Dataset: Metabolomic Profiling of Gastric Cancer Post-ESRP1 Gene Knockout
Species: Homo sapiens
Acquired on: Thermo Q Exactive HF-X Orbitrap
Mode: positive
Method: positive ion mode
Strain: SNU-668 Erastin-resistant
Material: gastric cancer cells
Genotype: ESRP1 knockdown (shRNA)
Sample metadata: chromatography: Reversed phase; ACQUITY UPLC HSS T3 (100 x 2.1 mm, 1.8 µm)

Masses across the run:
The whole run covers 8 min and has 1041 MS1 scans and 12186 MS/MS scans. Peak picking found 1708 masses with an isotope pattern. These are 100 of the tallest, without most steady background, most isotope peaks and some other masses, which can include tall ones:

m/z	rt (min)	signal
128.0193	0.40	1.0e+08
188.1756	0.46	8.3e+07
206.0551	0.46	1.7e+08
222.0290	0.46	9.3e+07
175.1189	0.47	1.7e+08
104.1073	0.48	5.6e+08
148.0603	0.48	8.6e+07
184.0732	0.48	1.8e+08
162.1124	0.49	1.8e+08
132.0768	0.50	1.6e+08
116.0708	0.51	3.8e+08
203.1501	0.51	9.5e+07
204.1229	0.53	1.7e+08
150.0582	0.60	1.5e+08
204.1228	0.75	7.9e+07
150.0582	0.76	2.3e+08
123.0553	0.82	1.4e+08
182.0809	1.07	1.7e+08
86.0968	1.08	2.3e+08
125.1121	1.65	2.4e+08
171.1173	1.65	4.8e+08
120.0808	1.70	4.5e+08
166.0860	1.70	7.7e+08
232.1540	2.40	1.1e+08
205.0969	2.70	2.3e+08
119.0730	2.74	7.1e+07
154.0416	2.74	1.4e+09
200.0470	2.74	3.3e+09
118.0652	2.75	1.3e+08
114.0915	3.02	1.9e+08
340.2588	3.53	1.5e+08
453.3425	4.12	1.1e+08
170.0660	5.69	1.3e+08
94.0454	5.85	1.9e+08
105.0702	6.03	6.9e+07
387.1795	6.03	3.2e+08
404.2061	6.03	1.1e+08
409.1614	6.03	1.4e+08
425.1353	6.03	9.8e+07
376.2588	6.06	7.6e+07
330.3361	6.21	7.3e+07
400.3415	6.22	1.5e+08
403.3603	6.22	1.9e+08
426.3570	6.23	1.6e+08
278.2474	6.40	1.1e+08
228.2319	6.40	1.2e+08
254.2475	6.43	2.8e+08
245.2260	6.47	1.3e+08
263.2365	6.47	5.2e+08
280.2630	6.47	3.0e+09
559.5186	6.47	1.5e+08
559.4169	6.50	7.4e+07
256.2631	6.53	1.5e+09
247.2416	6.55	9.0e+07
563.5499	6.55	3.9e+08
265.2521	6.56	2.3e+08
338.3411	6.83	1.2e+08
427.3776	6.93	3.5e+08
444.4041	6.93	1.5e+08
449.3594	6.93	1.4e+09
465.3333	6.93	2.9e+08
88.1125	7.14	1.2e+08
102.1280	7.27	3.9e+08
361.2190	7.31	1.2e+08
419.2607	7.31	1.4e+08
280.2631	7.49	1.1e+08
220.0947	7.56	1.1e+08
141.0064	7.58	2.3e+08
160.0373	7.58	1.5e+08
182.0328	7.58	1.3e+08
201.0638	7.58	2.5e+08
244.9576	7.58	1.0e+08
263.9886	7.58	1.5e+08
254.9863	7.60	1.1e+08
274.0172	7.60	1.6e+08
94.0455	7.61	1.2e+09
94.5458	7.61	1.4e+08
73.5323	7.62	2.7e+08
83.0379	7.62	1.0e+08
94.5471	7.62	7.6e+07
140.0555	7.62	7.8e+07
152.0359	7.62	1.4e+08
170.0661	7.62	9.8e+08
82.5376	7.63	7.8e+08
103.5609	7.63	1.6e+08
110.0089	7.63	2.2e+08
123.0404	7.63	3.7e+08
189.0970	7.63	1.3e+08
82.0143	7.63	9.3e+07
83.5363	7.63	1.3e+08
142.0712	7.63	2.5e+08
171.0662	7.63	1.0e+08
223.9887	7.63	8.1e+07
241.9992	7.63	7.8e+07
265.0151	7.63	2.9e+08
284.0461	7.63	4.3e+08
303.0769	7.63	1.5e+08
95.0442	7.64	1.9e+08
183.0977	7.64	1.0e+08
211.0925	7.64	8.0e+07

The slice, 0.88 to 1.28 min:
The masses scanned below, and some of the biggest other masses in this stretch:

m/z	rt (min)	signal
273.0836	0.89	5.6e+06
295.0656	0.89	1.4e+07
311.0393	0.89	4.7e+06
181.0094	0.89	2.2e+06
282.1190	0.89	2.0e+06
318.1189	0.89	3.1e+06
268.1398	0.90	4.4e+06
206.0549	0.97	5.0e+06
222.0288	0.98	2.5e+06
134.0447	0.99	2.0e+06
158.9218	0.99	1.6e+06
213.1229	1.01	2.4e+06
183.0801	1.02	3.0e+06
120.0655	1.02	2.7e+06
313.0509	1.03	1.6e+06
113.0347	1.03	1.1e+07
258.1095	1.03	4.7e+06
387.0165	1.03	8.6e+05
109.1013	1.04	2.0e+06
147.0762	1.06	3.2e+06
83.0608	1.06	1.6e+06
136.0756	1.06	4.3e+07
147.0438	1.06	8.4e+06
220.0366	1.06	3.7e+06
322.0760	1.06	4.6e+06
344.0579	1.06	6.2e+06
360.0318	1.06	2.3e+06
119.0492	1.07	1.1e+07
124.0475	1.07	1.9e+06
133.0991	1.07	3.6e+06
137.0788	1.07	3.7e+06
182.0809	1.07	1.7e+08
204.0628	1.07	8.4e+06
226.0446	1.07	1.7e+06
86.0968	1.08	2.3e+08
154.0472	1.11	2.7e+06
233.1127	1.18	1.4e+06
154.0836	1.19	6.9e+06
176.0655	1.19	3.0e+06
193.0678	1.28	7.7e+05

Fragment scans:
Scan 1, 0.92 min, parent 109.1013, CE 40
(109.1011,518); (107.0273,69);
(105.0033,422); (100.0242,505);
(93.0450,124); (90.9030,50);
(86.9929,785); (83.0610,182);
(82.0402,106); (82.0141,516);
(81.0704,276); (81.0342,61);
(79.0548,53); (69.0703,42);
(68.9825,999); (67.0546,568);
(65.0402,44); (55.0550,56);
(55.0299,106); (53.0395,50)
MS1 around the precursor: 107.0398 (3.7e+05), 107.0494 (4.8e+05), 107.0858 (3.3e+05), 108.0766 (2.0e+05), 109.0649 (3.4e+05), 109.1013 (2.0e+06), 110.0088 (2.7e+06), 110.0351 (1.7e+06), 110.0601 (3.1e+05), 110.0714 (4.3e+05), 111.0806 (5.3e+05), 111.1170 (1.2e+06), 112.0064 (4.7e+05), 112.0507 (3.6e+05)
Best ion formula, uncertain: C8H13+. This spectrum alone may not be enough to confirm it. Some main peaks are unassigned, so the spectrum may be mixed.

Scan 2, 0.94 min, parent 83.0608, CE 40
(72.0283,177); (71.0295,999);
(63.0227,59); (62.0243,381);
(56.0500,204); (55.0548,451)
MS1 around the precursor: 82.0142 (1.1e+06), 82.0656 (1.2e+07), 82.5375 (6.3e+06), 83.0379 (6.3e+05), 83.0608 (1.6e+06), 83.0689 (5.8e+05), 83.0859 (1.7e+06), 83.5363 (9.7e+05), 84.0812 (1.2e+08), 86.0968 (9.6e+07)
Fragments with one fitting formula: 56.0500 C3H6N+, 55.0548 C4H7+. The spectrum may be mixed.

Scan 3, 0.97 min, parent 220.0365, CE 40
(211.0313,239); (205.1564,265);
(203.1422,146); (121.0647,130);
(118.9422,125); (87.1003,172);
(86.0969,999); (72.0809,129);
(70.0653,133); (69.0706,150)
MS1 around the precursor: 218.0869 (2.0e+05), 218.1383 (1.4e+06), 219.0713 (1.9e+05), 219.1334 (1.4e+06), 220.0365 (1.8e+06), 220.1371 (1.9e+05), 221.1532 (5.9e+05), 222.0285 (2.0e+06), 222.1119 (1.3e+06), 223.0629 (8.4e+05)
The ion is C9H11KNO3+. This ion alone may not settle the call. Some main peaks are unassigned, so the spectrum may be mixed.

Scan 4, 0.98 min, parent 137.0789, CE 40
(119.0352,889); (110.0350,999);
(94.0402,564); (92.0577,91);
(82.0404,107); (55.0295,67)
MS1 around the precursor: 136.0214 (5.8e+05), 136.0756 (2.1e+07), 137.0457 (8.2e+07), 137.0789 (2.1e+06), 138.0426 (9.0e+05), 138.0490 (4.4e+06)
The ion is C8H10NO+. What was isolated is the M+1 isotope of that ion. The spectrum may be mixed.

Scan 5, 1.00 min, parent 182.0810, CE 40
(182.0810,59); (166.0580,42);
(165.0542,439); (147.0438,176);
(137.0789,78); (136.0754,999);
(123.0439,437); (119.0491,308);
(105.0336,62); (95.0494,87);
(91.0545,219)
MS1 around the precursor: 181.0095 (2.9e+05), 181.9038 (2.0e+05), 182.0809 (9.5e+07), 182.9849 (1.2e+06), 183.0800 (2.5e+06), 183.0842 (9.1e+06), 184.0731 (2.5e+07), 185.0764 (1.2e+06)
Elutes with scan 3, and the two masses fit one molecule, C9H11NO3, as [M+K]+ there and [M+H]+ here. Level 2: Tyrosine | C9H11NO3 | [M+H]+ | NC(Cc1ccc(O)cc1)C(=O)O.
Peak formulas, by exact mass:
- 182.0810: C9H12NO3+ (precursor)
- 165.0542: C9H9O3+
- 147.0438: C9H7O2+
- 136.0754: C8H10NO+
- 123.0439: C7H7O2+
- 119.0491: C8H7O+
- 95.0494: C6H7O+
- 91.0545: C7H7+

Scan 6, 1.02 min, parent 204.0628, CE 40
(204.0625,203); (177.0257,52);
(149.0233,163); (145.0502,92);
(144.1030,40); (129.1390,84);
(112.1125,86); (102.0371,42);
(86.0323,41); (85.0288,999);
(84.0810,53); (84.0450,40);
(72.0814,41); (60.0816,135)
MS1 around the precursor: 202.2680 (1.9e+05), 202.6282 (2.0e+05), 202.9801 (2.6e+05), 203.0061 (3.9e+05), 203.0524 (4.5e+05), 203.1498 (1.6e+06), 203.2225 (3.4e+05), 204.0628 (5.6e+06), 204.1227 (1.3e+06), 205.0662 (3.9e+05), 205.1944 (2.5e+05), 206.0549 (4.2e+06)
Comes out with scan 5, and the two masses fit one molecule, C9H11NO3, as [M+H]+ there and [M+Na]+ here. Likely Tyrosine, NC(Cc1ccc(O)cc1)C(=O)O (C9H11NO3, [M+Na]+). This ion alone may not settle the call. Estimated probability 0.84.
Peak formulas, by exact mass:
- 204.0625: C9H11NNaO3+ (precursor)
- 149.0233: C8H5O3+
- 85.0288: C4H5O2+
- 84.0810: C5H10N+
- 84.0450: C4H6NO+

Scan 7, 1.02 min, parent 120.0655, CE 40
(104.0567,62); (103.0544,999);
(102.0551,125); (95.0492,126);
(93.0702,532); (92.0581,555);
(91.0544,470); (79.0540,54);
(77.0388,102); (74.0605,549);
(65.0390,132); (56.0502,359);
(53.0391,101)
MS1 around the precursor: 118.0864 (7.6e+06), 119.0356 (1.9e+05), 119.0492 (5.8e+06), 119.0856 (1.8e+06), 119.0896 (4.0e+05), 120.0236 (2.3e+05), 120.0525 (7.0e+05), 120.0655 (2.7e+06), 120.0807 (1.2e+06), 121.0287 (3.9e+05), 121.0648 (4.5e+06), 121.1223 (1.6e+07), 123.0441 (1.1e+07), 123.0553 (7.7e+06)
Likely threonine, CC(O)C(N)C(=O)O (C4H9NO3, [M+H]+). Some main peaks are unassigned, so the spectrum may be mixed.

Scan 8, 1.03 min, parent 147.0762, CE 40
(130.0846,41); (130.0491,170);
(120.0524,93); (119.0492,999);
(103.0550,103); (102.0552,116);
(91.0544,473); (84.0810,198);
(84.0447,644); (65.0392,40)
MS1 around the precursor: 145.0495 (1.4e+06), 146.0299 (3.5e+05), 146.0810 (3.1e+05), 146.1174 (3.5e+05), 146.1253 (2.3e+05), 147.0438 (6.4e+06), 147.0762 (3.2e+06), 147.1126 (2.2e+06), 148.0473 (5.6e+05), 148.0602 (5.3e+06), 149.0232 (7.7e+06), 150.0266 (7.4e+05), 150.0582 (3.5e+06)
The ion is C5H11N2O3+. The spectrum may be mixed.

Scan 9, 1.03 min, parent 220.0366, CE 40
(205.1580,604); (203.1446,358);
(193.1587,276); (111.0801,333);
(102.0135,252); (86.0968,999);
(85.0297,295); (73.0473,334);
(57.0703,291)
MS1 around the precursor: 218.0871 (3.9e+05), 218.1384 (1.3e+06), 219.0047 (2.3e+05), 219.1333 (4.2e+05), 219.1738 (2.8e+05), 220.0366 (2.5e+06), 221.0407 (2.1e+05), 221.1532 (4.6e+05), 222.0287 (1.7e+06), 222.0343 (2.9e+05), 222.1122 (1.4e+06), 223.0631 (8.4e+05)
Comes out with scan 5, and together they fit one molecule, C9H11NO3, as [M+H]+ there and [M+K]+ here. The ion is then C9H11KNO3+.

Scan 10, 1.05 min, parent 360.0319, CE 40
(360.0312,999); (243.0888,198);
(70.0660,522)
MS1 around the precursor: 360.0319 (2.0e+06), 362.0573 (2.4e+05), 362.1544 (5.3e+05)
Likely formula C11H15NO10 ([M+K]+, ion C11H15KNO10+). This ion alone may not settle the call. Estimated probability 0.84.
Peak formulas, by exact mass:
- 360.0312: C11H15KNO10+ (precursor)
- 70.0660: C4H8N+

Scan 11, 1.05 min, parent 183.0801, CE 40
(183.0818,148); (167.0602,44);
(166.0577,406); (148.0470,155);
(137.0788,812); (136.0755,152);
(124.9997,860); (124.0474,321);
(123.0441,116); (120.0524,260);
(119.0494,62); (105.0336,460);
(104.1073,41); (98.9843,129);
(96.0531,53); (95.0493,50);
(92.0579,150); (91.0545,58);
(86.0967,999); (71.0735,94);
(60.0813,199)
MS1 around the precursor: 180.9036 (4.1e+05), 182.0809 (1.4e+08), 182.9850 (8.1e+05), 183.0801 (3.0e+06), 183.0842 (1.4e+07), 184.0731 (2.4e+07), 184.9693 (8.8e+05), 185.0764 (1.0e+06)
Precursor loses C6H6 to 105.0336. Fragments with one fitting formula: 91.0545 C7H7+, 86.0967 C5H12N+, 60.0813 C3H10N+. Often a marker: 86.0967 (leucine or isoleucine immonium); isomers are possible. The spectrum may be mixed.

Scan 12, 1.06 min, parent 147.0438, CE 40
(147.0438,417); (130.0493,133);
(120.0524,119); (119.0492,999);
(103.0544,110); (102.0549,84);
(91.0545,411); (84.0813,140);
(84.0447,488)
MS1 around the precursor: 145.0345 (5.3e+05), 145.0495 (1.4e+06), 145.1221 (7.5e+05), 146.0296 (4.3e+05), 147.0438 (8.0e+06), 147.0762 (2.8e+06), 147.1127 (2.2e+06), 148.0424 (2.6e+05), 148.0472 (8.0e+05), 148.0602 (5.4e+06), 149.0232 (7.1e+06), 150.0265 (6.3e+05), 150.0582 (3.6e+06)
Elutes with scan 5, which has this ion among its fragments, so it may be a piece broken off in the ion source. From this scan alone: Precursor loses CO to 119.0492, CO2 to 103.0544. Fragments with one fitting formula: 103.0544 C8H7+, 91.0545 C7H7+, 84.0813 C5H10N+, 84.0447 C4H6NO+. Often a marker: 91.0545 (benzyl or tropylium), 84.0447 (glutamate or glutamine fragment); isomers are possible.

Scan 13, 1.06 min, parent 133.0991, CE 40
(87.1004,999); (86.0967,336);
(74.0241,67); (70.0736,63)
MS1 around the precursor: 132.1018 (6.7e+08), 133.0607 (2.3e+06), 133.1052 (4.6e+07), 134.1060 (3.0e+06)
Fragments with one fitting formula: 86.0967 C5H12N+, 74.0241 C2H4NO2+. Often a marker: 86.0967 (leucine or isoleucine immonium); isomers are possible. The spectrum may be mixed.

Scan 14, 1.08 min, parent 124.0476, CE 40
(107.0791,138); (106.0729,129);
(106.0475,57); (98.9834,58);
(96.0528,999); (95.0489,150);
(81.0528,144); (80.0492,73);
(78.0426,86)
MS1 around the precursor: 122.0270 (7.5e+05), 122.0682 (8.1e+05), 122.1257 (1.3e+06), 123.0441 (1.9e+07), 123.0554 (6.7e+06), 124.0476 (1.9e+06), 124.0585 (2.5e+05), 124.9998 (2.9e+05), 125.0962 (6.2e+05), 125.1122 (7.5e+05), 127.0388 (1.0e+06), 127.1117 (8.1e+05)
Precursor loses CO to 96.0528.

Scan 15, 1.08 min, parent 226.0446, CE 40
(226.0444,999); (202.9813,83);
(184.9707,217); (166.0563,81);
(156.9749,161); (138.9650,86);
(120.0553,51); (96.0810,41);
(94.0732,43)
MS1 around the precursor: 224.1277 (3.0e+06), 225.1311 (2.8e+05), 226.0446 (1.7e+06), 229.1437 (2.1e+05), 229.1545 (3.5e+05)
Elutes with scan 5, and together they fit one molecule, C9H11NO3, as [M+H]+ there and [M+2Na-H]+ here. Going by this scan only: Reads as inorganic or metal-containing ion. Estimated probability 0.80.

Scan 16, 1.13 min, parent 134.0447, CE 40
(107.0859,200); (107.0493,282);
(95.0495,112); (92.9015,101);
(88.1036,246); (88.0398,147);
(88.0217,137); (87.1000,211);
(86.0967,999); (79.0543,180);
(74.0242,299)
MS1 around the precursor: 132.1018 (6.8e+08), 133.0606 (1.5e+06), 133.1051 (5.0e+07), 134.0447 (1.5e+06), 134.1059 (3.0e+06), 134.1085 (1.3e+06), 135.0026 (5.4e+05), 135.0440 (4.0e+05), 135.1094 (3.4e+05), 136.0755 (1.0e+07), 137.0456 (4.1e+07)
The ion is C4H8NO4+. Some main peaks are unassigned, so the spectrum may be mixed. The spectrum may be mixed.

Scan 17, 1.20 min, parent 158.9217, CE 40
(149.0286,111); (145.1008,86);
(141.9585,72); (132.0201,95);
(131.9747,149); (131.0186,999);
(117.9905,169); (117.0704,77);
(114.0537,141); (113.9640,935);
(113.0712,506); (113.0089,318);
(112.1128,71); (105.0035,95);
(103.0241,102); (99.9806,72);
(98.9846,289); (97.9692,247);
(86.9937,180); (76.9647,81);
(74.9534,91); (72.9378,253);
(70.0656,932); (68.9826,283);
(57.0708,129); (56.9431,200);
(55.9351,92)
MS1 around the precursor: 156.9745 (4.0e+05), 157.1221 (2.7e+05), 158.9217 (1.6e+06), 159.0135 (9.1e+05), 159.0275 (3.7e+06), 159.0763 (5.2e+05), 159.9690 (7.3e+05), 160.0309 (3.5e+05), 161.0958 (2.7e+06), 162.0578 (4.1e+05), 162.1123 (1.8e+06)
Unknown. The spectrum may be mixed.

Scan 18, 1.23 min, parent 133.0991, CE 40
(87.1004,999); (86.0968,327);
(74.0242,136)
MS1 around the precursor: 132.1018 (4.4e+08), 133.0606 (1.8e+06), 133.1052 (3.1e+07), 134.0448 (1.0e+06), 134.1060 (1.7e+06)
Fragments with one fitting formula: 86.0968 C5H12N+, 74.0242 C2H4NO2+. Often a marker: 86.0968 (leucine or isoleucine immonium); isomers are possible. The spectrum may be mixed.

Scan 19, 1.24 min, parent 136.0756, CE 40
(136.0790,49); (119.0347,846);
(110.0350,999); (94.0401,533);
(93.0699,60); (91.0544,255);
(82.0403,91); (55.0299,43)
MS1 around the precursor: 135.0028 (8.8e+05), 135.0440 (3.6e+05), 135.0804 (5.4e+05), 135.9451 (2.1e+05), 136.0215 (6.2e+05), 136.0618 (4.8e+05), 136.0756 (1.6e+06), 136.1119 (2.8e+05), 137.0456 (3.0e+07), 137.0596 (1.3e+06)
This mass peaks at the same time as that of scan 5, whose fragments include this mass, so it may be a piece formed before the scan. Without that clue: The ion is C8H10NO+. This scan alone may not settle the call. Some main peaks are unassigned, so the spectrum may be mixed. The spectrum may be mixed.

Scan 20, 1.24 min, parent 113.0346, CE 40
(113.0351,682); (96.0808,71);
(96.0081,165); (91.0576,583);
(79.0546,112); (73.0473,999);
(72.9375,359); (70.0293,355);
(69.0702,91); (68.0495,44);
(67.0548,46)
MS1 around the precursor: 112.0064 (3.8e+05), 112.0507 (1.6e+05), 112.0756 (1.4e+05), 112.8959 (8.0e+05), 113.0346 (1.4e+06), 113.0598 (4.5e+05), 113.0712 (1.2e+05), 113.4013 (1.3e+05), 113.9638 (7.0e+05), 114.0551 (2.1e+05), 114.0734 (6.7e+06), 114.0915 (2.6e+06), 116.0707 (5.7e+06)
The ion is C4H5N2O2+. Some main peaks are unassigned, so the spectrum may be mixed. The spectrum may be mixed.

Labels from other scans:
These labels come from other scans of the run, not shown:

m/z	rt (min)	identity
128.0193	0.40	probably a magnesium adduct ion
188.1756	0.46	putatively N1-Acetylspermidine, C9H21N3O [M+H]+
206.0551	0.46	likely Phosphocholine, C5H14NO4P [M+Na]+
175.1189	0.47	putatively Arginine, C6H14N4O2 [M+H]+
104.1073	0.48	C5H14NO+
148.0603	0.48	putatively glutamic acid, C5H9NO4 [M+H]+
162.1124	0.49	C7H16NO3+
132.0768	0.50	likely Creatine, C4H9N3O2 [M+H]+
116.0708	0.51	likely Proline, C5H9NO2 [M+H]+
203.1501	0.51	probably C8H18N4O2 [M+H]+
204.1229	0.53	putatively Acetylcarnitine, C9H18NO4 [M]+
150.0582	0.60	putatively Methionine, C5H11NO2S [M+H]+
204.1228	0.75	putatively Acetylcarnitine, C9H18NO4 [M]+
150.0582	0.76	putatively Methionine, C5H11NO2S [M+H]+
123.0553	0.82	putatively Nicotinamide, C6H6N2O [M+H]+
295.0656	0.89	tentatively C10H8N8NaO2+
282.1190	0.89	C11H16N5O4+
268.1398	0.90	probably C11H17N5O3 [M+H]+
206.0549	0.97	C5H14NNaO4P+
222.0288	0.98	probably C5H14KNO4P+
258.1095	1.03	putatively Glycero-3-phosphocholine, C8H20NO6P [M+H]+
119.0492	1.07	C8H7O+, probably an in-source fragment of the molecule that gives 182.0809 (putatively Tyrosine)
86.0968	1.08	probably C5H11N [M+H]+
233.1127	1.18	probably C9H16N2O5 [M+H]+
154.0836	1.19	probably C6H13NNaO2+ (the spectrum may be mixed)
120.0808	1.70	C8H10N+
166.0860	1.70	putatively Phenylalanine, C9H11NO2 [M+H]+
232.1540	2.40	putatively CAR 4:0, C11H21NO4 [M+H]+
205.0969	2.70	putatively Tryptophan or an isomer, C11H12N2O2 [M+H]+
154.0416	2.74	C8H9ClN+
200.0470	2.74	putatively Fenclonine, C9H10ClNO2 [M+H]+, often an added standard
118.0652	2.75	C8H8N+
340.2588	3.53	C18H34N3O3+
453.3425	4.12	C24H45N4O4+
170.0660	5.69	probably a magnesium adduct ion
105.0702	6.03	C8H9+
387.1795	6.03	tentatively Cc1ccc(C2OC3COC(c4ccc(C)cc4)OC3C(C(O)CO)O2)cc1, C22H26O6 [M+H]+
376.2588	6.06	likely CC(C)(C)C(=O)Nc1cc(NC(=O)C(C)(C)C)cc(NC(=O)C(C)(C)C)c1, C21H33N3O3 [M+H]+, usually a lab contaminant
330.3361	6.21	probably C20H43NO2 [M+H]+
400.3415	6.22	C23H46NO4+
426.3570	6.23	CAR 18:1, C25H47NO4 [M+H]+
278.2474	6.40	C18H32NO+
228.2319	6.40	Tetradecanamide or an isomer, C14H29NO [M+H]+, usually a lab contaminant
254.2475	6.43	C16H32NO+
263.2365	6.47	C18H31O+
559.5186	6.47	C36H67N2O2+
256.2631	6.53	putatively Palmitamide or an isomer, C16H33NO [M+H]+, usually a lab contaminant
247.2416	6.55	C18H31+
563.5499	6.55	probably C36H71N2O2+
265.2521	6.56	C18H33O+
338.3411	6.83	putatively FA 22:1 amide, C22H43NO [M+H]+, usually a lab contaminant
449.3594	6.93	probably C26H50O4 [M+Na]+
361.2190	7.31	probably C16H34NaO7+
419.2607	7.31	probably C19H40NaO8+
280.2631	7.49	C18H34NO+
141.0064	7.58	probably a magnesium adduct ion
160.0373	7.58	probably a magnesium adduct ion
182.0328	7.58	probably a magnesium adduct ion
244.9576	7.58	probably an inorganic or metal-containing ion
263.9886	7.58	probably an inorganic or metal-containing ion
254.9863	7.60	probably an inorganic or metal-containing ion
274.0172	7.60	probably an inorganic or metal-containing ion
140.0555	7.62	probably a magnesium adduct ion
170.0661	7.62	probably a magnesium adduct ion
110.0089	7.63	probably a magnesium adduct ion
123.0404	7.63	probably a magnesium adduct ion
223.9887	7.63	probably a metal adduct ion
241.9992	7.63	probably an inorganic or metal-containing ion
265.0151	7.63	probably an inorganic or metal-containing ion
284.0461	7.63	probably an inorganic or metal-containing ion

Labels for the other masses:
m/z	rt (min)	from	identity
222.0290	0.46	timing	probably [M+K]+ of the molecule that gives 206.0551 (likely Phosphocholine)
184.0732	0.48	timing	probably [M+H]+ of the molecule that gives 206.0551 (likely Phosphocholine)
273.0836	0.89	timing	probably [M+H]+ of the molecule that gives 295.0656 (tentatively C10H8N8O2)
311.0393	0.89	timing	probably [M+K]+ of the molecule that gives 295.0656 (tentatively C10H8N8O2)
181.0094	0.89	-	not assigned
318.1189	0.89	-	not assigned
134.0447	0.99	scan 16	probably C4H8NO4+ (the spectrum may be mixed)
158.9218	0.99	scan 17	not assigned
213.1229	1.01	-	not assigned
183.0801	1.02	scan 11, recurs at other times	not assigned (perhaps background, or a peak's tail)
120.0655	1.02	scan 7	likely threonine, C4H9NO3 [M+H]+ (the spectrum may be mixed)
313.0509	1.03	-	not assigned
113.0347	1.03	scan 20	probably C4H5N2O2+ (the spectrum may be mixed)
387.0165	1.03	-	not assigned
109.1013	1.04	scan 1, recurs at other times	tentatively C8H13+ (the spectrum may be mixed) (perhaps background, or a peak's tail)
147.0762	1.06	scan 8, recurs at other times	probably C5H11N2O3+ (the spectrum may be mixed) (perhaps background, or a peak's tail)
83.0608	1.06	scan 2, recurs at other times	not assigned (perhaps background, or a peak's tail)
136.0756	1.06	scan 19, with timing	C8H10NO+, probably an in-source fragment of the molecule that gives 182.0809 (putatively Tyrosine)
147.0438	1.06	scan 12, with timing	probably an in-source fragment of the molecule that gives 182.0809 (putatively Tyrosine)
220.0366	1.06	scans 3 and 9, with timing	probably [M+K]+ of the molecule that gives 182.0809 (putatively Tyrosine)
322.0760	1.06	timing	probably [M+H]+ of the molecule that gives 360.0318 (C11H15NO10)
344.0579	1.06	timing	probably [M+Na]+ of the molecule that gives 360.0318 (C11H15NO10)
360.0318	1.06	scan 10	probably C11H15NO10 [M+K]+
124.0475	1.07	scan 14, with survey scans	probably an isotope peak of 123.0441
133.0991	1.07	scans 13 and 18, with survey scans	probably an isotope peak of 132.1018
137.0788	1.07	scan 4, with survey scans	probably an isotope peak of 136.0756
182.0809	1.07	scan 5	putatively Tyrosine, C9H11NO3 [M+H]+
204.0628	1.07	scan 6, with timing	probably [M+Na]+ of the molecule that gives 182.0809 (putatively Tyrosine)
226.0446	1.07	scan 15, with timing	probably [M+2Na-H]+ of the molecule that gives 182.0809 (putatively Tyrosine)
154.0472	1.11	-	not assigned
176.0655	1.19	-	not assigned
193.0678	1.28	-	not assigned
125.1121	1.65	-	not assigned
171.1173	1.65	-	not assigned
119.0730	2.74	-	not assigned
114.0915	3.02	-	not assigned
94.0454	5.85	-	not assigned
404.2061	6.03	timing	probably [M+NH4]+ of the molecule that gives 387.1795 (C22H26O6)
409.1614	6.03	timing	probably [M+Na]+ of the molecule that gives 387.1795 (C22H26O6)
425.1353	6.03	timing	probably [M+K]+ of the molecule that gives 387.1795 (C22H26O6)
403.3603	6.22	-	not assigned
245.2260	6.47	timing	probably [M+H-H2O]+ of the molecule that gives 263.2365 (C18H30O)
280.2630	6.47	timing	probably [M+NH4]+ of the molecule that gives 263.2365 (C18H30O)
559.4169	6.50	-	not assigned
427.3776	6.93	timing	probably [M+H]+ of the molecule that gives 449.3594 (C26H50O4)
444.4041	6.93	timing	probably [M+NH4]+ of the molecule that gives 449.3594 (C26H50O4)
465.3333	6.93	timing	probably [M+K]+ of the molecule that gives 449.3594 (C26H50O4)
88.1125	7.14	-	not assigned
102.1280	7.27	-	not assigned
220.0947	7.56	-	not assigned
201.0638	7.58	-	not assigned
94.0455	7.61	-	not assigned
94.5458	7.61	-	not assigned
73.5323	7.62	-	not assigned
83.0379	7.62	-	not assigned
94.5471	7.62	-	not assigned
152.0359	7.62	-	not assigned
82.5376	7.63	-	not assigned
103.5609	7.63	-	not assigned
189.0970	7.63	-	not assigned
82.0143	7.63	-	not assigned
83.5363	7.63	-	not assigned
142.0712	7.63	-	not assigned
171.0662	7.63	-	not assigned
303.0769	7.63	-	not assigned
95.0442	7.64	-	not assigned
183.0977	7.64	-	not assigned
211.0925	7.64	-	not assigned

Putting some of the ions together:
- At 0.46 min, 3 masses probably come from one molecule, likely Phosphocholine (C5H14NO4P): 206.0551 [M+Na]+, 184.0732 [M+H]+ and 222.0290 [M+K]+.
- At 0.89 min, 3 masses probably come from one molecule, C10H8N8O2: 295.0656 [M+Na]+, 273.0836 [M+H]+ and 311.0393 [M+K]+.
- At 1.06 min, 3 masses probably come from one molecule, C11H15NO10: 360.0318 [M+K]+, 322.0760 [M+H]+ and 344.0579 [M+Na]+.
- At 1.07 min, 7 masses probably come from one molecule, putatively Tyrosine (C9H11NO3): 182.0809 [M+H]+, 204.0628 [M+Na]+, 220.0366 [M+K]+, 226.0446 [M+2Na-H]+, 119.0492 fragment, 136.0756 fragment and 147.0438 fragment.
- At 6.03 min, 4 masses probably come from one molecule, tentatively Cc1ccc(C2OC3COC(c4ccc(C)cc4)OC3C(C(O)CO)O2)cc1 (C22H26O6): 387.1795 [M+H]+, 409.1614 [M+Na]+, 404.2061 [M+NH4]+ and 425.1353 [M+K]+.
- At 6.47 min, 3 masses probably come from one molecule, C18H30O: 263.2365 [M+H]+, 280.2630 [M+NH4]+ and 245.2260 [M+H-H2O]+.
- At 6.93 min, 4 masses probably come from one molecule, C26H50O4: 449.3594 [M+Na]+, 427.3776 [M+H]+, 444.4041 [M+NH4]+ and 465.3333 [M+K]+.